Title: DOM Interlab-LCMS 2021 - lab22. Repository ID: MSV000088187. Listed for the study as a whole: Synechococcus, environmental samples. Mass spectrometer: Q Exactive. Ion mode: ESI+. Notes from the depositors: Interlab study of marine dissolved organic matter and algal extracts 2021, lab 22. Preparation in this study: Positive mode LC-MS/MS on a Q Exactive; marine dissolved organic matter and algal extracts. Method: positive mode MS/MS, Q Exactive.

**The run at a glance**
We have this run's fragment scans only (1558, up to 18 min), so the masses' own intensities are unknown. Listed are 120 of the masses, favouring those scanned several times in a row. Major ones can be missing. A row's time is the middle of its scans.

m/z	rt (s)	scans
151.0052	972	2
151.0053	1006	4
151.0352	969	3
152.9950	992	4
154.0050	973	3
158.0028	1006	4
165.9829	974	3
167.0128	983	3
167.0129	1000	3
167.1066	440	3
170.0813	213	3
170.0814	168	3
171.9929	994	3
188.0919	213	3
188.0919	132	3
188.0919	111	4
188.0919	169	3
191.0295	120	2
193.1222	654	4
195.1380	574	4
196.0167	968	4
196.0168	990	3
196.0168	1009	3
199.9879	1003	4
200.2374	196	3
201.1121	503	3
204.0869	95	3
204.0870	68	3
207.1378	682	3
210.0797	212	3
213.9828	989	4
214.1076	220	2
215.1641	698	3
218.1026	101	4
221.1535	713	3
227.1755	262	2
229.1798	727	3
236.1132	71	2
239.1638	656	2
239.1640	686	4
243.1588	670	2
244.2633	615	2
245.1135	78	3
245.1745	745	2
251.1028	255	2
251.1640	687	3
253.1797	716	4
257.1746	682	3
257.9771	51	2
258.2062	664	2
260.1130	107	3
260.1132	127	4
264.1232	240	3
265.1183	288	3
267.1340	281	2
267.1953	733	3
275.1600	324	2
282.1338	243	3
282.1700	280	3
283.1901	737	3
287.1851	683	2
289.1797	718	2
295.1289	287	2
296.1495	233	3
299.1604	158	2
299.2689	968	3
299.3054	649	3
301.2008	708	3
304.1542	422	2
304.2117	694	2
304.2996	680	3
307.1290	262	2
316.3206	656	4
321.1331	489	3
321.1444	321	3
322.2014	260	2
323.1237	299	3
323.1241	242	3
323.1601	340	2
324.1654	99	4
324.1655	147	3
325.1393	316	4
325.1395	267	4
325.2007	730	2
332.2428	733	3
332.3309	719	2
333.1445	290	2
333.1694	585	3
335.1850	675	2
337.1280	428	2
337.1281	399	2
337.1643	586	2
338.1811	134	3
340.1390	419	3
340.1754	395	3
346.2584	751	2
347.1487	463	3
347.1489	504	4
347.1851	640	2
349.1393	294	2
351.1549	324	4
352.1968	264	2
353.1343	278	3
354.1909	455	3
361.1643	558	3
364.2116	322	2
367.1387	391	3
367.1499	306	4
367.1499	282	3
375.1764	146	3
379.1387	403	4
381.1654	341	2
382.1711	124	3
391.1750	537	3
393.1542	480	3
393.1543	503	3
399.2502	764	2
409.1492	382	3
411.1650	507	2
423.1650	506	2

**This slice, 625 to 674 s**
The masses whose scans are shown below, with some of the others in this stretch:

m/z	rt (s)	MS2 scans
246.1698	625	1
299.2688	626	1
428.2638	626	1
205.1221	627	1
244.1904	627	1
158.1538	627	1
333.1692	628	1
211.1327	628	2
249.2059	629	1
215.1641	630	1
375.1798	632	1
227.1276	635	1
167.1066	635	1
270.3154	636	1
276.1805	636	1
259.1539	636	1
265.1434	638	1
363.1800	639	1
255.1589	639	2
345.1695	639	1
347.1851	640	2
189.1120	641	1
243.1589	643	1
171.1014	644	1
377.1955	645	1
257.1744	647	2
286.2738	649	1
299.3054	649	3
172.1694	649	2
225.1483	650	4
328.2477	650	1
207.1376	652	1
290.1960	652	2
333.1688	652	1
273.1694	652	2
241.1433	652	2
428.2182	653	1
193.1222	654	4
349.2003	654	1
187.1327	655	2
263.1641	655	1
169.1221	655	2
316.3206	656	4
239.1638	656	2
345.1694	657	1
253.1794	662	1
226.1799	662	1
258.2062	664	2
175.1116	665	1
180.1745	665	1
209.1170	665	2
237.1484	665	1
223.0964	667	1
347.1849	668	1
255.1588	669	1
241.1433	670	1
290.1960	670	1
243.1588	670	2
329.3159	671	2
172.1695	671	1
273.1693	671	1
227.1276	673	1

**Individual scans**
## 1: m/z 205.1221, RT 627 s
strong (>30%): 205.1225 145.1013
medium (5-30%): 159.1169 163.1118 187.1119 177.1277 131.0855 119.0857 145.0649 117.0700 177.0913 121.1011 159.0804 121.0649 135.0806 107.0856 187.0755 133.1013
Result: Ion formula C13H17O2+; adduct and structure open. (p = 1.00).
Fragment ions:
  107.0856: C8H11+ (loss of C5H6O2)
  117.0700: C9H9+ (loss of C4H8O2)
  119.0857: C9H11+ (loss of C4H6O2)
  121.0649: C8H9O+ (loss of C5H8O)
  121.1011: C9H13+ (loss of C4H4O2)
  131.0855: C10H11+ (loss of C3H6O2)
  133.1013: C10H13+ (loss of C3H4O2)
  135.0806: C9H11O+ (loss of C4H6O)
  145.0649: C10H9O+ (loss of C3H8O)
  145.1013: C11H13+ (loss of C2H4O2)
  159.0804: C11H11O+ (loss of C2H6O)
  159.1169: C12H15+ (loss of CH2O2)
  163.1118: C11H15O+ (loss of C2H2O)
  177.0913: C11H13O2+ (loss of C2H4)
  177.1277: C12H17O+ (loss of CO)
  187.1119: C13H15O+ (loss of H2O)
  205.1225: precursor

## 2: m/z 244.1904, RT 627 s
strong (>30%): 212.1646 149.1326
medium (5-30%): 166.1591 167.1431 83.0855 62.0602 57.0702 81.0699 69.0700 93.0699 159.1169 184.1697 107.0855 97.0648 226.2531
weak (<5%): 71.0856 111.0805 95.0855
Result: C13H26NO3+; most likely C13H25NO3 as [M+H]+. No structure assigned. (p = 0.98). Likely class: Fatty Acyls.
Fragment ions:
  57.0702: C4H9+
  62.0602: C2H8NO+
  69.0700: C5H9+
  71.0856: C5H11+
  81.0699: C6H9+
  83.0855: C6H11+
  93.0699: C7H9+
  95.0855: C7H11+
  97.0648: C6H9O+
  107.0855: C8H11+
  111.0805: C7H11O+
  149.1326: C11H17+
  159.1169: C12H15+
  166.1591: C11H20N+ (loss of C2H6O3)
  167.1431: C11H19O+ (loss of C2H7NO2)
  184.1697: C11H22NO+ (loss of C2H4O2)
  212.1646: C12H22NO2+ (loss of CH4O)

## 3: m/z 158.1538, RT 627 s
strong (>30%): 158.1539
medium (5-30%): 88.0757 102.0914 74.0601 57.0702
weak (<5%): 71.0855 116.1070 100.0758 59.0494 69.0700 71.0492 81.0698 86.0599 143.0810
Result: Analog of Perlargonic acid (CCCCCCCCC(=O)O); mass difference -0.9840, +HN -O. Formula C9H19NO, [M+H]+. Most simply O replaced by NH (such as acid to amide), position undetermined. The scaffold is a hypothesis.
Fragment ions:
  57.0702: C4H9+
  59.0494: C3H7O+ (loss of C6H13N)
  69.0700: C5H9+ (loss of C4H11NO)
  71.0492: C4H7O+ (loss of C5H13N)
  71.0855: C5H11+ (loss of C4H9NO)
  74.0601: C3H8NO+ (loss of C6H12)
  81.0698: C6H9+
  86.0599: C4H8NO+ (loss of C5H12)
  88.0757: C4H10NO+ (loss of C5H10)
  100.0758: C5H10NO+ (loss of C4H10)
  102.0914: C5H12NO+ (loss of C4H8)
  116.1070: C6H14NO+ (loss of C3H6)
  158.1539: precursor

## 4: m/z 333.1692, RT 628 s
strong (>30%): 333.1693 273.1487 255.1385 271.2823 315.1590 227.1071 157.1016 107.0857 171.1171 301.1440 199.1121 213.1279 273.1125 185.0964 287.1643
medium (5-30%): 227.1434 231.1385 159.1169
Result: Ion formula C19H25O5+; adduct and structure open. (p = 1.00).
Fragment ions:
  107.0857: C8H11+
  157.1016: C12H13+
  159.1169: C12H15+
  171.1171: C13H15+
  185.0964: C13H13O+
  199.1121: C14H15O+
  213.1279: C15H17O+
  227.1071: C15H15O2+
  227.1434: C16H19O+
  231.1385: C15H19O2+
  255.1385: C17H19O2+ (loss of C2H6O3)
  273.1125: C16H17O4+ (loss of C3H8O)
  273.1487: C17H21O3+ (loss of C2H4O2)
  287.1643: C18H23O3+ (loss of CH2O2)
  301.1440: C18H21O4+ (loss of CH4O)
  315.1590: C19H23O4+ (loss of H2O)
  333.1693: precursor

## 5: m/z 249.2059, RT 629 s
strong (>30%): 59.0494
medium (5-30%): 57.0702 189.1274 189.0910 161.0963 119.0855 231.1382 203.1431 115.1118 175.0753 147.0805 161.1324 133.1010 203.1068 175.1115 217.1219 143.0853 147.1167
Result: C13H29O4+; most likely C13H28O4 as [M+H]+. No structure assigned. (p = 0.96). Likely class: Organooxygen compounds.
Fragment ions:
  57.0702: C4H9+
  59.0494: C3H7O+
  115.1118: C7H15O+
  119.0855: C9H11+
  133.1010: C10H13+
  147.1167: C11H15+
  161.1324: C12H17+

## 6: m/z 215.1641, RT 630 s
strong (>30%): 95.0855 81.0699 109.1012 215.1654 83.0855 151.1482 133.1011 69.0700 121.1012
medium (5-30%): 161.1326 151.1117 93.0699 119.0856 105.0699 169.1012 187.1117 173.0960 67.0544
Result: C12H23O3+; most likely C12H22O3 as [M+H]+. No structure assigned. (p = 0.93).
Fragment ions:
  67.0544: C5H7+
  69.0700: C5H9+
  81.0699: C6H9+
  83.0855: C6H11+
  93.0699: C7H9+
  95.0855: C7H11+
  105.0699: C8H9+
  109.1012: C8H13+
  119.0856: C9H11+
  121.1012: C9H13+
  133.1011: C10H13+
  151.1117: C10H15O+
  151.1482: C11H19+ (loss of CH2O2 + H2O)
  161.1326: C12H17+ (loss of 3 H2O)
  215.1654: precursor

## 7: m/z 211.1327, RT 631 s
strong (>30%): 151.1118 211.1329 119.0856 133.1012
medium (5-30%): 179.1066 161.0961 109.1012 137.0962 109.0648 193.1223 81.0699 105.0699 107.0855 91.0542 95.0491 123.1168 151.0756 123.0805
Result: Ion formula C12H19O3+; adduct and structure open. (p = 1.00).
Fragment ions:
  81.0699: C6H9+
  91.0542: C7H7+
  95.0491: C6H7O+
  105.0699: C8H9+
  107.0855: C8H11+
  109.0648: C7H9O+
  109.1012: C8H13+
  119.0856: C9H11+ (loss of C3H8O3)
  123.0805: C8H11O+ (loss of C4H8O2)
  123.1168: C9H15+ (loss of C3H4O3)
  133.1012: C10H13+ (loss of C2H6O3)
  137.0962: C9H13O+ (loss of C3H6O2)
  151.0756: C9H11O2+ (loss of C3H8O)
  151.1118: C10H15O+ (loss of C2H4O2)
  161.0961: C11H13O+
  179.1066: C11H15O2+ (loss of CH4O)
  193.1223: C12H17O2+ (loss of H2O)
  211.1329: precursor

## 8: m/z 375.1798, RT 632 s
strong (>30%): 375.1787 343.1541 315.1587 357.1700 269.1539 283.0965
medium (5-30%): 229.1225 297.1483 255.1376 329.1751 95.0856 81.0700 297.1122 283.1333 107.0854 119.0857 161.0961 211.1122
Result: Ion formula C21H27O6+; adduct and structure open. (p = 0.99).
Fragment ions:
  81.0700: C6H9+
  95.0856: C7H11+
  107.0854: C8H11+
  119.0857: C9H11+
  161.0961: C11H13O+
  211.1122: C15H15O+
  229.1225: C15H17O2+
  255.1376: C17H19O2+
  269.1539: C18H21O2+
  283.1333: C18H19O3+ (loss of C3H8O3)
  297.1122: C18H17O4+
  297.1483: C19H21O3+ (loss of C2H6O3)
  315.1587: C19H23O4+ (loss of C2H4O2)
  329.1751: C20H25O4+ (loss of CH2O2)
  343.1541: C20H23O5+ (loss of CH4O)
  357.1700: C21H25O5+ (loss of H2O)
  375.1787: precursor

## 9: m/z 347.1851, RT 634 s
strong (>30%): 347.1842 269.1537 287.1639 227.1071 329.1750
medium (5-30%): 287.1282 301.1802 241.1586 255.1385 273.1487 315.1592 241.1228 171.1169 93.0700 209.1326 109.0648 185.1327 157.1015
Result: Ion formula C20H27O5+; adduct and structure open. (p = 0.99).
Fragment ions:
  93.0700: C7H9+
  109.0648: C7H9O+
  157.1015: C12H13+
  171.1169: C13H15+
  185.1327: C14H17+
  209.1326: C16H17+
  227.1071: C15H15O2+
  241.1228: C16H17O2+
  241.1586: C17H21O+
  255.1385: C17H19O2+ (loss of C3H8O3)
  269.1537: C18H21O2+ (loss of C2H6O3)
  273.1487: C17H21O3+ (loss of C3H6O2)
  287.1282: C17H19O4+ (loss of C3H8O)
  287.1639: C18H23O3+ (loss of C2H4O2)
  301.1802: C19H25O3+ (loss of CH2O2)
  315.1592: C19H23O4+ (loss of CH4O)
  329.1750: C20H25O4+ (loss of H2O)
  347.1842: precursor

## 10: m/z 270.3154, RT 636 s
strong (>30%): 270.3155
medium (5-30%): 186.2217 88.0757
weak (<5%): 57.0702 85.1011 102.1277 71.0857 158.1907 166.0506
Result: Ion formula C18H40N+; adduct and structure open. (p = 1.00). Likely class: Organonitrogen compounds.
Fragment ions:
  57.0702: C4H9+
  71.0857: C5H11+
  85.1011: C6H13+
  102.1277: C6H16N+
  158.1907: C10H24N+
  186.2217: C12H28N+ (loss of C6H12)
  270.3155: precursor

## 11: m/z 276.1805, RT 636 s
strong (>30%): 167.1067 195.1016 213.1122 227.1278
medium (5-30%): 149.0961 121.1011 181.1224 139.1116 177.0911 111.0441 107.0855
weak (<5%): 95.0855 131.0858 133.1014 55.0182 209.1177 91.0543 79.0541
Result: Ion formula C13H26NO5+; adduct and structure open. (p = 1.00).
Fragment ions:
  95.0855: C7H11+
  107.0855: C8H11+
  111.0441: C6H7O2+
  121.1011: C9H13+
  131.0858: C10H11+
  139.1116: C9H15O+
  149.0961: C10H13O+
  167.1067: C10H15O2+
  177.0911: C11H13O2+
  181.1224: C11H17O2+
  195.1016: C11H15O3+
  213.1122: C11H17O4+
  227.1278: C12H19O4+

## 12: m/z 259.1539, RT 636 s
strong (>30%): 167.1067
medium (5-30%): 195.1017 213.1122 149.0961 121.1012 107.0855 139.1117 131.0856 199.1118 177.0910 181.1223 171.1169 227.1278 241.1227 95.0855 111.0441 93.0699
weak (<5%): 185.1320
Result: [M+H]+ of C13H22O5; a weak lead is dimethyl 4-oxoundecanedioate, COC(=O)CCCCCCC(=O)CCC(=O)OC or something close to it. (p = 0.50).
Fragment ions:
  93.0699: C7H9+
  95.0855: C7H11+
  107.0855: C8H11+
  111.0441: C6H7O2+
  121.1012: C9H13+
  131.0856: C10H11+
  139.1117: C9H15O+
  149.0961: C10H13O+
  167.1067: C10H15O2+ (loss of C3H8O3)
  177.0910: C11H13O2+
  181.1223: C11H17O2+ (loss of C2H6O3)
  195.1017: C11H15O3+
  213.1122: C11H17O4+ (loss of C2H6O)
  227.1278: C12H19O4+ (loss of CH4O)
Structure candidates for C13H22O5 [M+H]+, most likely first:
  dimethyl 4-oxoundecanedioate, COC(=O)CCCCCCC(=O)CCC(=O)OC: 0.14
  none of these: 0.86

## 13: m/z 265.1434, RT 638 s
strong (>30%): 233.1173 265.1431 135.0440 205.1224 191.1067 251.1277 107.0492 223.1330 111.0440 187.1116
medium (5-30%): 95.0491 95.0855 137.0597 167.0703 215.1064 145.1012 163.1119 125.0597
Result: Ion formula C15H21O4+; adduct and structure open. (p = 1.00).
Fragment ions:
  95.0491: C6H7O+
  95.0855: C7H11+
  107.0492: C7H7O+
  111.0440: C6H7O2+
  125.0597: C7H9O2+
  135.0440: C8H7O2+
  137.0597: C8H9O2+
  145.1012: C11H13+
  163.1119: C11H15O+
  167.0703: C9H11O3+ (loss of C6H10O)
  187.1116: C13H15O+ (loss of C2H6O3)
  191.1067: C12H15O2+ (loss of C3H6O2)
  205.1224: C13H17O2+ (loss of C2H4O2)
  215.1064: C14H15O2+
  223.1330: C13H19O3+ (loss of C2H2O)
  233.1173: C14H17O3+ (loss of CH4O)
  251.1277: C14H19O4+ (loss of CH2)
  265.1431: precursor

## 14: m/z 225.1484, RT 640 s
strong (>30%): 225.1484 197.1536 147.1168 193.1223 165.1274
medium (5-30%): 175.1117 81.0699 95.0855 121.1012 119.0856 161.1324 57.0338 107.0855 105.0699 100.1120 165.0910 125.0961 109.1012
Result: Ion formula C13H21O3+; adduct and structure open. (p = 1.00).
Fragment ions:
  57.0338: C3H5O+
  81.0699: C6H9+
  95.0855: C7H11+
  105.0699: C8H9+
  107.0855: C8H11+
  109.1012: C8H13+
  119.0856: C9H11+
  121.1012: C9H13+
  125.0961: C8H13O+
  147.1168: C11H15+ (loss of C2H6O3)
  161.1324: C12H17+ (loss of CH2O2 + H2O)
  165.0910: C10H13O2+ (loss of C3H8O)
  165.1274: C11H17O+ (loss of C2H4O2)
  175.1117: C12H15O+
  193.1223: C12H17O2+ (loss of CH4O)
  197.1536: C12H21O2+ (loss of CO)
  225.1484: precursor
Structure candidates for C13H20O3 [M+H]+, most likely first:
  Methyl jasmonate, CCC=CCC1C(=O)CCC1CC(=O)OC: 0.19
  none of these: 0.81

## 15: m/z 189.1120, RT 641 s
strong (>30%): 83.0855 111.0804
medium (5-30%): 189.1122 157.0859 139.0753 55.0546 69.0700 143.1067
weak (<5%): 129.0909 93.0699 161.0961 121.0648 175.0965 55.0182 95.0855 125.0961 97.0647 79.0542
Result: Ion formula C9H17O4+; adduct and structure open. (p = 1.00).
Fragment ions:
  55.0546: C4H7+
  69.0700: C5H9+
  83.0855: C6H11+
  93.0699: C7H9+
  111.0804: C7H11O+ (loss of C2H6O3)
  129.0909: C7H13O2+ (loss of C2H4O2)
  139.0753: C8H11O2+
  143.1067: C8H15O2+ (loss of CH2O2)
  157.0859: C8H13O3+ (loss of CH4O)
  189.1122: precursor

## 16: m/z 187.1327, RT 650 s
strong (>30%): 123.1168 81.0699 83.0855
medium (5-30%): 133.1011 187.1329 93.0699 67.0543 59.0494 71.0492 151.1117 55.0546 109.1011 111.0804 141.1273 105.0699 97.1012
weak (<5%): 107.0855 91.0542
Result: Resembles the [M+H]+ spectrum of 3-hydroxy-8-undecenoic acid (CCC=CCCCCC(O)CC(=O)O, m/z 201.1485); the precursor differs by -CH2. Formula C10H18O3, [M+H]+. The scaffold is a hypothesis.
Fragment ions:
  55.0546: C4H7+
  59.0494: C3H7O+
  67.0543: C5H7+
  71.0492: C4H7O+
  81.0699: C6H9+
  83.0855: C6H11+
  91.0542: C7H7+
  93.0699: C7H9+
  97.1012: C7H13+ (loss of C3H6O3)
  105.0699: C8H9+
  107.0855: C8H11+
  109.1011: C8H13+ (loss of C2H6O3)
  123.1168: C9H15+ (loss of CH2O2 + H2O)
  133.1011: C10H13+ (loss of 3 H2O)
  141.1273: C9H17O+ (loss of CH2O2)
  151.1117: C10H15O+ (loss of 2 H2O)
  187.1329: precursor

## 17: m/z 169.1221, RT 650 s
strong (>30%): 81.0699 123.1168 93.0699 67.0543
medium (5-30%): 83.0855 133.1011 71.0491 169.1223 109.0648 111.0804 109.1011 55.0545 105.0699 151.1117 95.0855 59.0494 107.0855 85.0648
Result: Comes out with scan 16, and together they fit one molecule, C10H18O3, as [M+H]+ there and [M+H-H2O]+ here. So this ion is probably C10H17O2+.
Fragment ions:
  55.0545: C4H7+
  59.0494: C3H7O+
  67.0543: C5H7+
  71.0491: C4H7O+ (loss of C6H10O)
  81.0699: C6H9+ (loss of C4H8O2)
  83.0855: C6H11+ (loss of C4H6O2)
  85.0648: C5H9O+ (loss of C5H8O)
  93.0699: C7H9+ (loss of C3H8O2)
  95.0855: C7H11+ (loss of C3H6O2)
  105.0699: C8H9+
  107.0855: C8H11+ (loss of C2H6O2)
  109.0648: C7H9O+ (loss of C3H8O)
  109.1011: C8H13+ (loss of C2H4O2)
  111.0804: C7H11O+ (loss of C3H6O)
  123.1168: C9H15+ (loss of CH2O2)
  133.1011: C10H13+ (loss of 2 H2O)
  151.1117: C10H15O+ (loss of H2O)
  169.1223: precursor

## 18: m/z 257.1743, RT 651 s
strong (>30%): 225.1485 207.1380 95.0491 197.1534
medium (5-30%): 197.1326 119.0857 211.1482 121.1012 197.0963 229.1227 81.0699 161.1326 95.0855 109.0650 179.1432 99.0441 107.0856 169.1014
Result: C14H25O4+; most likely C14H24O4 as [M+H]+. No structure assigned. (p = 0.96).
Fragment ions:
  81.0699: C6H9+
  95.0491: C6H7O+
  95.0855: C7H11+
  99.0441: C5H7O2+
  107.0856: C8H11+
  109.0650: C7H9O+
  119.0857: C9H11+
  121.1012: C9H13+
  161.1326: C12H17+
  169.1014: C13H13+
  179.1432: C12H19O+ (loss of C2H6O3)
  197.1534: C12H21O2+ (loss of C2H4O2)
  207.1380: C13H19O2+
  225.1485: C13H21O3+ (loss of CH4O)

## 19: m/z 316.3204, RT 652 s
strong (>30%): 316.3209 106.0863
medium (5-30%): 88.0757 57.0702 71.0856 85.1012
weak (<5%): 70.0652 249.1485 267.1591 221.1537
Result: Ion formula C19H42NO2+; adduct and structure open. (p = 1.00).
Fragment ions:
  57.0702: C4H9+
  71.0856: C5H11+
  85.1012: C6H13+
  316.3209: precursor

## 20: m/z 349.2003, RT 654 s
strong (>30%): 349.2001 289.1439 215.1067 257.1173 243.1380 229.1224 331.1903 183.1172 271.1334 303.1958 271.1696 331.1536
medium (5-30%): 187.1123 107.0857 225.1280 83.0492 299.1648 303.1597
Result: Ion formula C20H29O5+; adduct and structure open. (p = 0.98).
Fragment ions:
  83.0492: C5H7O+
  107.0857: C8H11+
  183.1172: C14H15+
  187.1123: C13H15O+
  215.1067: C14H15O2+
  229.1224: C15H17O2+
  243.1380: C16H19O2+
  271.1334: C17H19O3+
  271.1696: C18H23O2+ (loss of C2H6O3)
  289.1439: C17H21O4+ (loss of C3H8O)
  299.1648: C19H23O3+
  303.1597: C18H23O4+ (loss of C2H6O)
  303.1958: C19H27O3+ (loss of CH2O2)
  331.1903: C20H27O4+ (loss of H2O)
  349.2001: precursor

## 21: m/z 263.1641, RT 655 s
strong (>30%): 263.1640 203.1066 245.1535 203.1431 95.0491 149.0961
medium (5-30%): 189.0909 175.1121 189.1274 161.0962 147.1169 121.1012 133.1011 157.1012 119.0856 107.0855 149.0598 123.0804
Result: Ion formula C16H23O3+; adduct and structure open. (p = 1.00).
Fragment ions:
  95.0491: C6H7O+
  107.0855: C8H11+
  119.0856: C9H11+
  121.1012: C9H13+
  123.0804: C8H11O+
  133.1011: C10H13+
  147.1169: C11H15+
  149.0598: C9H9O2+
  149.0961: C10H13O+
  157.1012: C12H13+
  161.0962: C11H13O+
  175.1121: C12H15O+ (loss of C4H8O2)
  189.0909: C12H13O2+ (loss of C4H10O)
  189.1274: C13H17O+ (loss of C3H6O2)
  203.1066: C13H15O2+ (loss of C3H8O)
  203.1431: C14H19O+ (loss of C2H4O2)
  245.1535: C16H21O2+ (loss of H2O)
  263.1640: precursor

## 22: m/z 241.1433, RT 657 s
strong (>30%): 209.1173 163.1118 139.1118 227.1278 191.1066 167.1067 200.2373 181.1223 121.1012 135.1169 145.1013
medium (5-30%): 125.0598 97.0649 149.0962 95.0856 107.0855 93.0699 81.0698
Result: Ion formula C13H21O4+; adduct and structure open. (p = 1.00).
Fragment ions:
  81.0698: C6H9+
  93.0699: C7H9+
  95.0856: C7H11+
  97.0649: C6H9O+
  107.0855: C8H11+
  121.1012: C9H13+
  125.0598: C7H9O2+
  135.1169: C10H15+
  139.1118: C9H15O+
  145.1013: C11H13+
  149.0962: C10H13O+ (loss of C3H8O3)
  163.1118: C11H15O+ (loss of C2H6O3)
  167.1067: C10H15O2+ (loss of C3H6O2)
  181.1223: C11H17O2+ (loss of C2H4O2)
  191.1066: C12H15O2+
  209.1173: C12H17O3+ (loss of CH4O)
  227.1278: C12H19O4+ (loss of CH2)

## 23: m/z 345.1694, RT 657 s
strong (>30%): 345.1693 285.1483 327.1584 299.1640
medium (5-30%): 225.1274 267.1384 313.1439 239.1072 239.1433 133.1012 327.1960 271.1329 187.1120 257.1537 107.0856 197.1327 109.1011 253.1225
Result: Ion formula C20H25O5+; adduct and structure open. (p = 1.00).
Fragment ions:
  107.0856: C8H11+
  109.1011: C8H13+
  133.1012: C10H13+
  187.1120: C13H15O+
  197.1327: C15H17+
  225.1274: C16H17O+
  239.1072: C16H15O2+
  239.1433: C17H19O+
  253.1225: C17H17O2+ (loss of C3H8O3)
  257.1537: C17H21O2+ (loss of C3H4O3)
  267.1384: C18H19O2+ (loss of C2H6O3)
  271.1329: C17H19O3+ (loss of C3H6O2)
  285.1483: C18H21O3+ (loss of C2H4O2)
  299.1640: C19H23O3+ (loss of CH2O2)
  313.1439: C19H21O4+ (loss of CH4O)
  327.1584: C20H23O4+ (loss of H2O)
  345.1693: precursor

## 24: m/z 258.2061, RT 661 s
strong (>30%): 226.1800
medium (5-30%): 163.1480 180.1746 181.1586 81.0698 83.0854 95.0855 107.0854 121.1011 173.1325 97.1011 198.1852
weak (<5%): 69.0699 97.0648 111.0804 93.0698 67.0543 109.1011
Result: Ion formula C14H28NO3+; adduct and structure open. (p = 1.00). Likely class: Fatty Acyls.
Fragment ions:
  69.0699: C5H9+
  81.0698: C6H9+
  83.0854: C6H11+
  93.0698: C7H9+
  95.0855: C7H11+
  97.0648: C6H9O+
  97.1011: C7H13+
  107.0854: C8H11+
  111.0804: C7H11O+
  121.1011: C9H13+
  163.1480: C12H19+
  173.1325: C13H17+
  180.1746: C12H22N+ (loss of C2H6O3)
  181.1586: C12H21O+ (loss of C2H7NO2)
  198.1852: C12H24NO+ (loss of C2H4O2)
  226.1800: C13H24NO2+ (loss of CH4O)

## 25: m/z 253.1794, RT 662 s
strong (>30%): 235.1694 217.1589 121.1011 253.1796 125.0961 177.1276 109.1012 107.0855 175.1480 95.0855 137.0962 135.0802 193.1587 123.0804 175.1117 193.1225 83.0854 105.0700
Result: C15H25O3+; most likely C15H24O3 as [M+H]+. No structure assigned. (p = 0.84).
Fragment ions:
  83.0854: C6H11+
  95.0855: C7H11+
  105.0700: C8H9+
  107.0855: C8H11+
  109.1012: C8H13+
  121.1011: C9H13+
  123.0804: C8H11O+
  125.0961: C8H13O+
  135.0802: C9H11O+
  137.0962: C9H13O+
  175.1117: C12H15O+
  175.1480: C13H19+ (loss of C2H6O3)
  177.1276: C12H17O+ (loss of C3H8O2)
  193.1225: C12H17O2+ (loss of C3H8O)
  193.1587: C13H21O+ (loss of C2H4O2)
  217.1589: C15H21O+ (loss of 2 H2O)
  235.1694: C15H23O2+ (loss of H2O)
  253.1796: precursor

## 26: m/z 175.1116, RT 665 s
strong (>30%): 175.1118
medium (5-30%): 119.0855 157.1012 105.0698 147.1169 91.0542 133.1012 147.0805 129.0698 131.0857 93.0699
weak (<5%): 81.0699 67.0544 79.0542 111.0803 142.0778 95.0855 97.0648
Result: Ion formula C12H15O+; adduct and structure open. Possibly formed in the source. (p = 1.00).
Fragment ions:
  67.0544: C5H7+
  79.0542: C6H7+ (loss of C6H8O)
  81.0699: C6H9+ (loss of C6H6O)
  91.0542: C7H7+ (loss of C5H8O)
  93.0699: C7H9+ (loss of C5H6O)
  95.0855: C7H11+ (loss of C5H4O)
  97.0648: C6H9O+ (loss of C6H6)
  105.0698: C8H9+ (loss of C4H6O)
  111.0803: C7H11O+ (loss of C5H4)
  119.0855: C9H11+ (loss of C3H4O)
  129.0698: C10H9+ (loss of C2H6O)
  131.0857: C10H11+ (loss of C2H4O)
  133.1012: C10H13+ (loss of C2H2O)
  142.0778: C11H10+•
  147.0805: C10H11O+ (loss of C2H4)
  147.1169: C11H15+ (loss of CO)
  157.1012: C12H13+ (loss of H2O)
  175.1118: precursor

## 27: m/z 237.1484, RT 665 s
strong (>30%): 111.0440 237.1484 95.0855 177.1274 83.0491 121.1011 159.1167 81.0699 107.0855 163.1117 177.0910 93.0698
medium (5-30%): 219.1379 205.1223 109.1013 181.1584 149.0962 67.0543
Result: Ion formula C14H21O3+; adduct and structure open. (p = 1.00).
Fragment ions:
  67.0543: C5H7+
  81.0699: C6H9+
  83.0491: C5H7O+
  93.0698: C7H9+
  95.0855: C7H11+
  107.0855: C8H11+
  109.1013: C8H13+
  111.0440: C6H7O2+
  121.1011: C9H13+
  149.0962: C10H13O+ (loss of C4H8O2)
  159.1167: C12H15+ (loss of C2H6O3)
  163.1117: C11H15O+ (loss of C3H6O2)
  177.0910: C11H13O2+ (loss of C3H8O)
  177.1274: C12H17O+ (loss of C2H4O2)
  181.1584: C12H21O+ (loss of C2O2)
  205.1223: C13H17O2+ (loss of CH4O)
  219.1379: C14H19O2+ (loss of H2O)
  237.1484: precursor

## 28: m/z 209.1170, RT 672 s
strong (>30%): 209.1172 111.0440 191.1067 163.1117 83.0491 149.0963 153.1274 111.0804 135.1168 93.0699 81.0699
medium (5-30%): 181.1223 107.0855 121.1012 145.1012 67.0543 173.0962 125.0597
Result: Ion formula C12H17O3+; adduct and structure open. (p = 1.00).
Fragment ions:
  67.0543: C5H7+
  81.0699: C6H9+
  83.0491: C5H7O+
  93.0699: C7H9+
  107.0855: C8H11+
  111.0440: C6H7O2+ (loss of C6H10O)
  111.0804: C7H11O+ (loss of C5H6O2)
  121.1012: C9H13+ (loss of C3H4O3)
  125.0597: C7H9O2+ (loss of C5H8O)
  135.1168: C10H15+ (loss of C2H2O3)
  145.1012: C11H13+ (loss of CH2O2 + H2O)
  149.0963: C10H13O+ (loss of C2H4O2)
  153.1274: C10H17O+ (loss of C2O2)
  163.1117: C11H15O+ (loss of CH2O2)
  173.0962: C12H13O+ (loss of 2 H2O)
  181.1223: C11H17O2+ (loss of CO)
  191.1067: C12H15O2+ (loss of H2O)
  209.1172: precursor

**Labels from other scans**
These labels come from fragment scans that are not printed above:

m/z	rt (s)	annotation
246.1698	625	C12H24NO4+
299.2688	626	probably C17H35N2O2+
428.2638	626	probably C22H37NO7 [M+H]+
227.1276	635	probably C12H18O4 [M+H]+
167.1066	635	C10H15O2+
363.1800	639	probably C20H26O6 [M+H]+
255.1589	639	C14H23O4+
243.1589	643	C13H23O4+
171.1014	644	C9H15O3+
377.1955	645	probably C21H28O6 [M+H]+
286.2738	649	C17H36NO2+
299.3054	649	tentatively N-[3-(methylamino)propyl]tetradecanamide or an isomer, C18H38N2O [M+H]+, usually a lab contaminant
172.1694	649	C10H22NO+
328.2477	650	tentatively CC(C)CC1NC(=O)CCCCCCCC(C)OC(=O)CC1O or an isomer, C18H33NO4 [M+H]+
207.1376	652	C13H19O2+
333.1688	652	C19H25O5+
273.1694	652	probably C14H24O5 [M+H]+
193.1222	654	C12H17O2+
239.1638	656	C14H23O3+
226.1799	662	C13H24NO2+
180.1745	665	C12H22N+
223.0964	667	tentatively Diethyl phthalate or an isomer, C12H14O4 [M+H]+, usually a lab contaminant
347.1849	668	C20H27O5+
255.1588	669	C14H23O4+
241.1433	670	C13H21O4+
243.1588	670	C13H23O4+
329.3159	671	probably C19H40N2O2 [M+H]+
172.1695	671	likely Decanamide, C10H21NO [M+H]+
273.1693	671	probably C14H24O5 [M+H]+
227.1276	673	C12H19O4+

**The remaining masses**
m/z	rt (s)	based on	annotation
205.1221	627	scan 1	C13H17O2+
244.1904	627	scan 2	probably C13H25NO3 [M+H]+
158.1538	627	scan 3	probably C9H19NO [M+H]+
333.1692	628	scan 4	C19H25O5+
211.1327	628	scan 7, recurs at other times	C12H19O3+ (perhaps background, or a peak's tail)
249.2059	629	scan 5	probably C13H28O4 [M+H]+
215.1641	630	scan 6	probably C12H22O3 [M+H]+
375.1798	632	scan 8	C21H27O6+
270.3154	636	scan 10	C18H40N+
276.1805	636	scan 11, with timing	probably [M+NH4]+ of the molecule that gives 259.1539 (tentatively dimethyl 4-oxoundecanedioate or an isomer)
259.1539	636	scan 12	tentatively dimethyl 4-oxoundecanedioate or an isomer, C13H22O5 [M+H]+
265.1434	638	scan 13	C15H21O4+
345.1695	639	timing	probably [M+H-H2O]+ of the molecule that gives 363.1800 (C20H26O6)
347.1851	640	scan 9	C20H27O5+
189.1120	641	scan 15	C9H17O4+
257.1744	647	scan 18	probably C14H24O4 [M+H]+
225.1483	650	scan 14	C13H21O3+
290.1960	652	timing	probably [M+NH4]+ of the molecule that gives 273.1694 (C14H24O5)
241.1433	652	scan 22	C13H21O4+
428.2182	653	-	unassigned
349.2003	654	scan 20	C20H29O5+
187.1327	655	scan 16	probably C10H18O3 [M+H]+
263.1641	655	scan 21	C16H23O3+
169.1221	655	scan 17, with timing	probably [M+H-H2O]+ of the molecule that gives 187.1327 (C10H18O3)
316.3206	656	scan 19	C19H42NO2+
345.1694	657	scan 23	C20H25O5+
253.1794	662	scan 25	probably C15H24O3 [M+H]+
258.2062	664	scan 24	C14H28NO3+
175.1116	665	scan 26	C12H15O+
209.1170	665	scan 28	C12H17O3+
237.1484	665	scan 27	C14H21O3+
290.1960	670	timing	probably [M+NH4]+ of the molecule that gives 273.1693 (C14H24O5)

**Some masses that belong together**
- At 636 s, 2 masses probably come from one molecule, tentatively dimethyl 4-oxoundecanedioate or an isomer (C13H22O5): 259.1539 [M+H]+ and 276.1805 [M+NH4]+.
- At 639 s, 2 masses probably come from one molecule, C20H26O6: 363.1800 [M+H]+ and 345.1695 [M+H-H2O]+.
- At 652 s, 2 masses probably come from one molecule, C14H24O5: 273.1694 [M+H]+ and 290.1960 [M+NH4]+.
- At 655 s, 2 masses probably come from one molecule, C10H18O3: 187.1327 [M+H]+ and 169.1221 [M+H-H2O]+.
- At 671 s, 2 masses probably come from one molecule, C14H24O5: 273.1693 [M+H]+ and 290.1960 [M+NH4]+.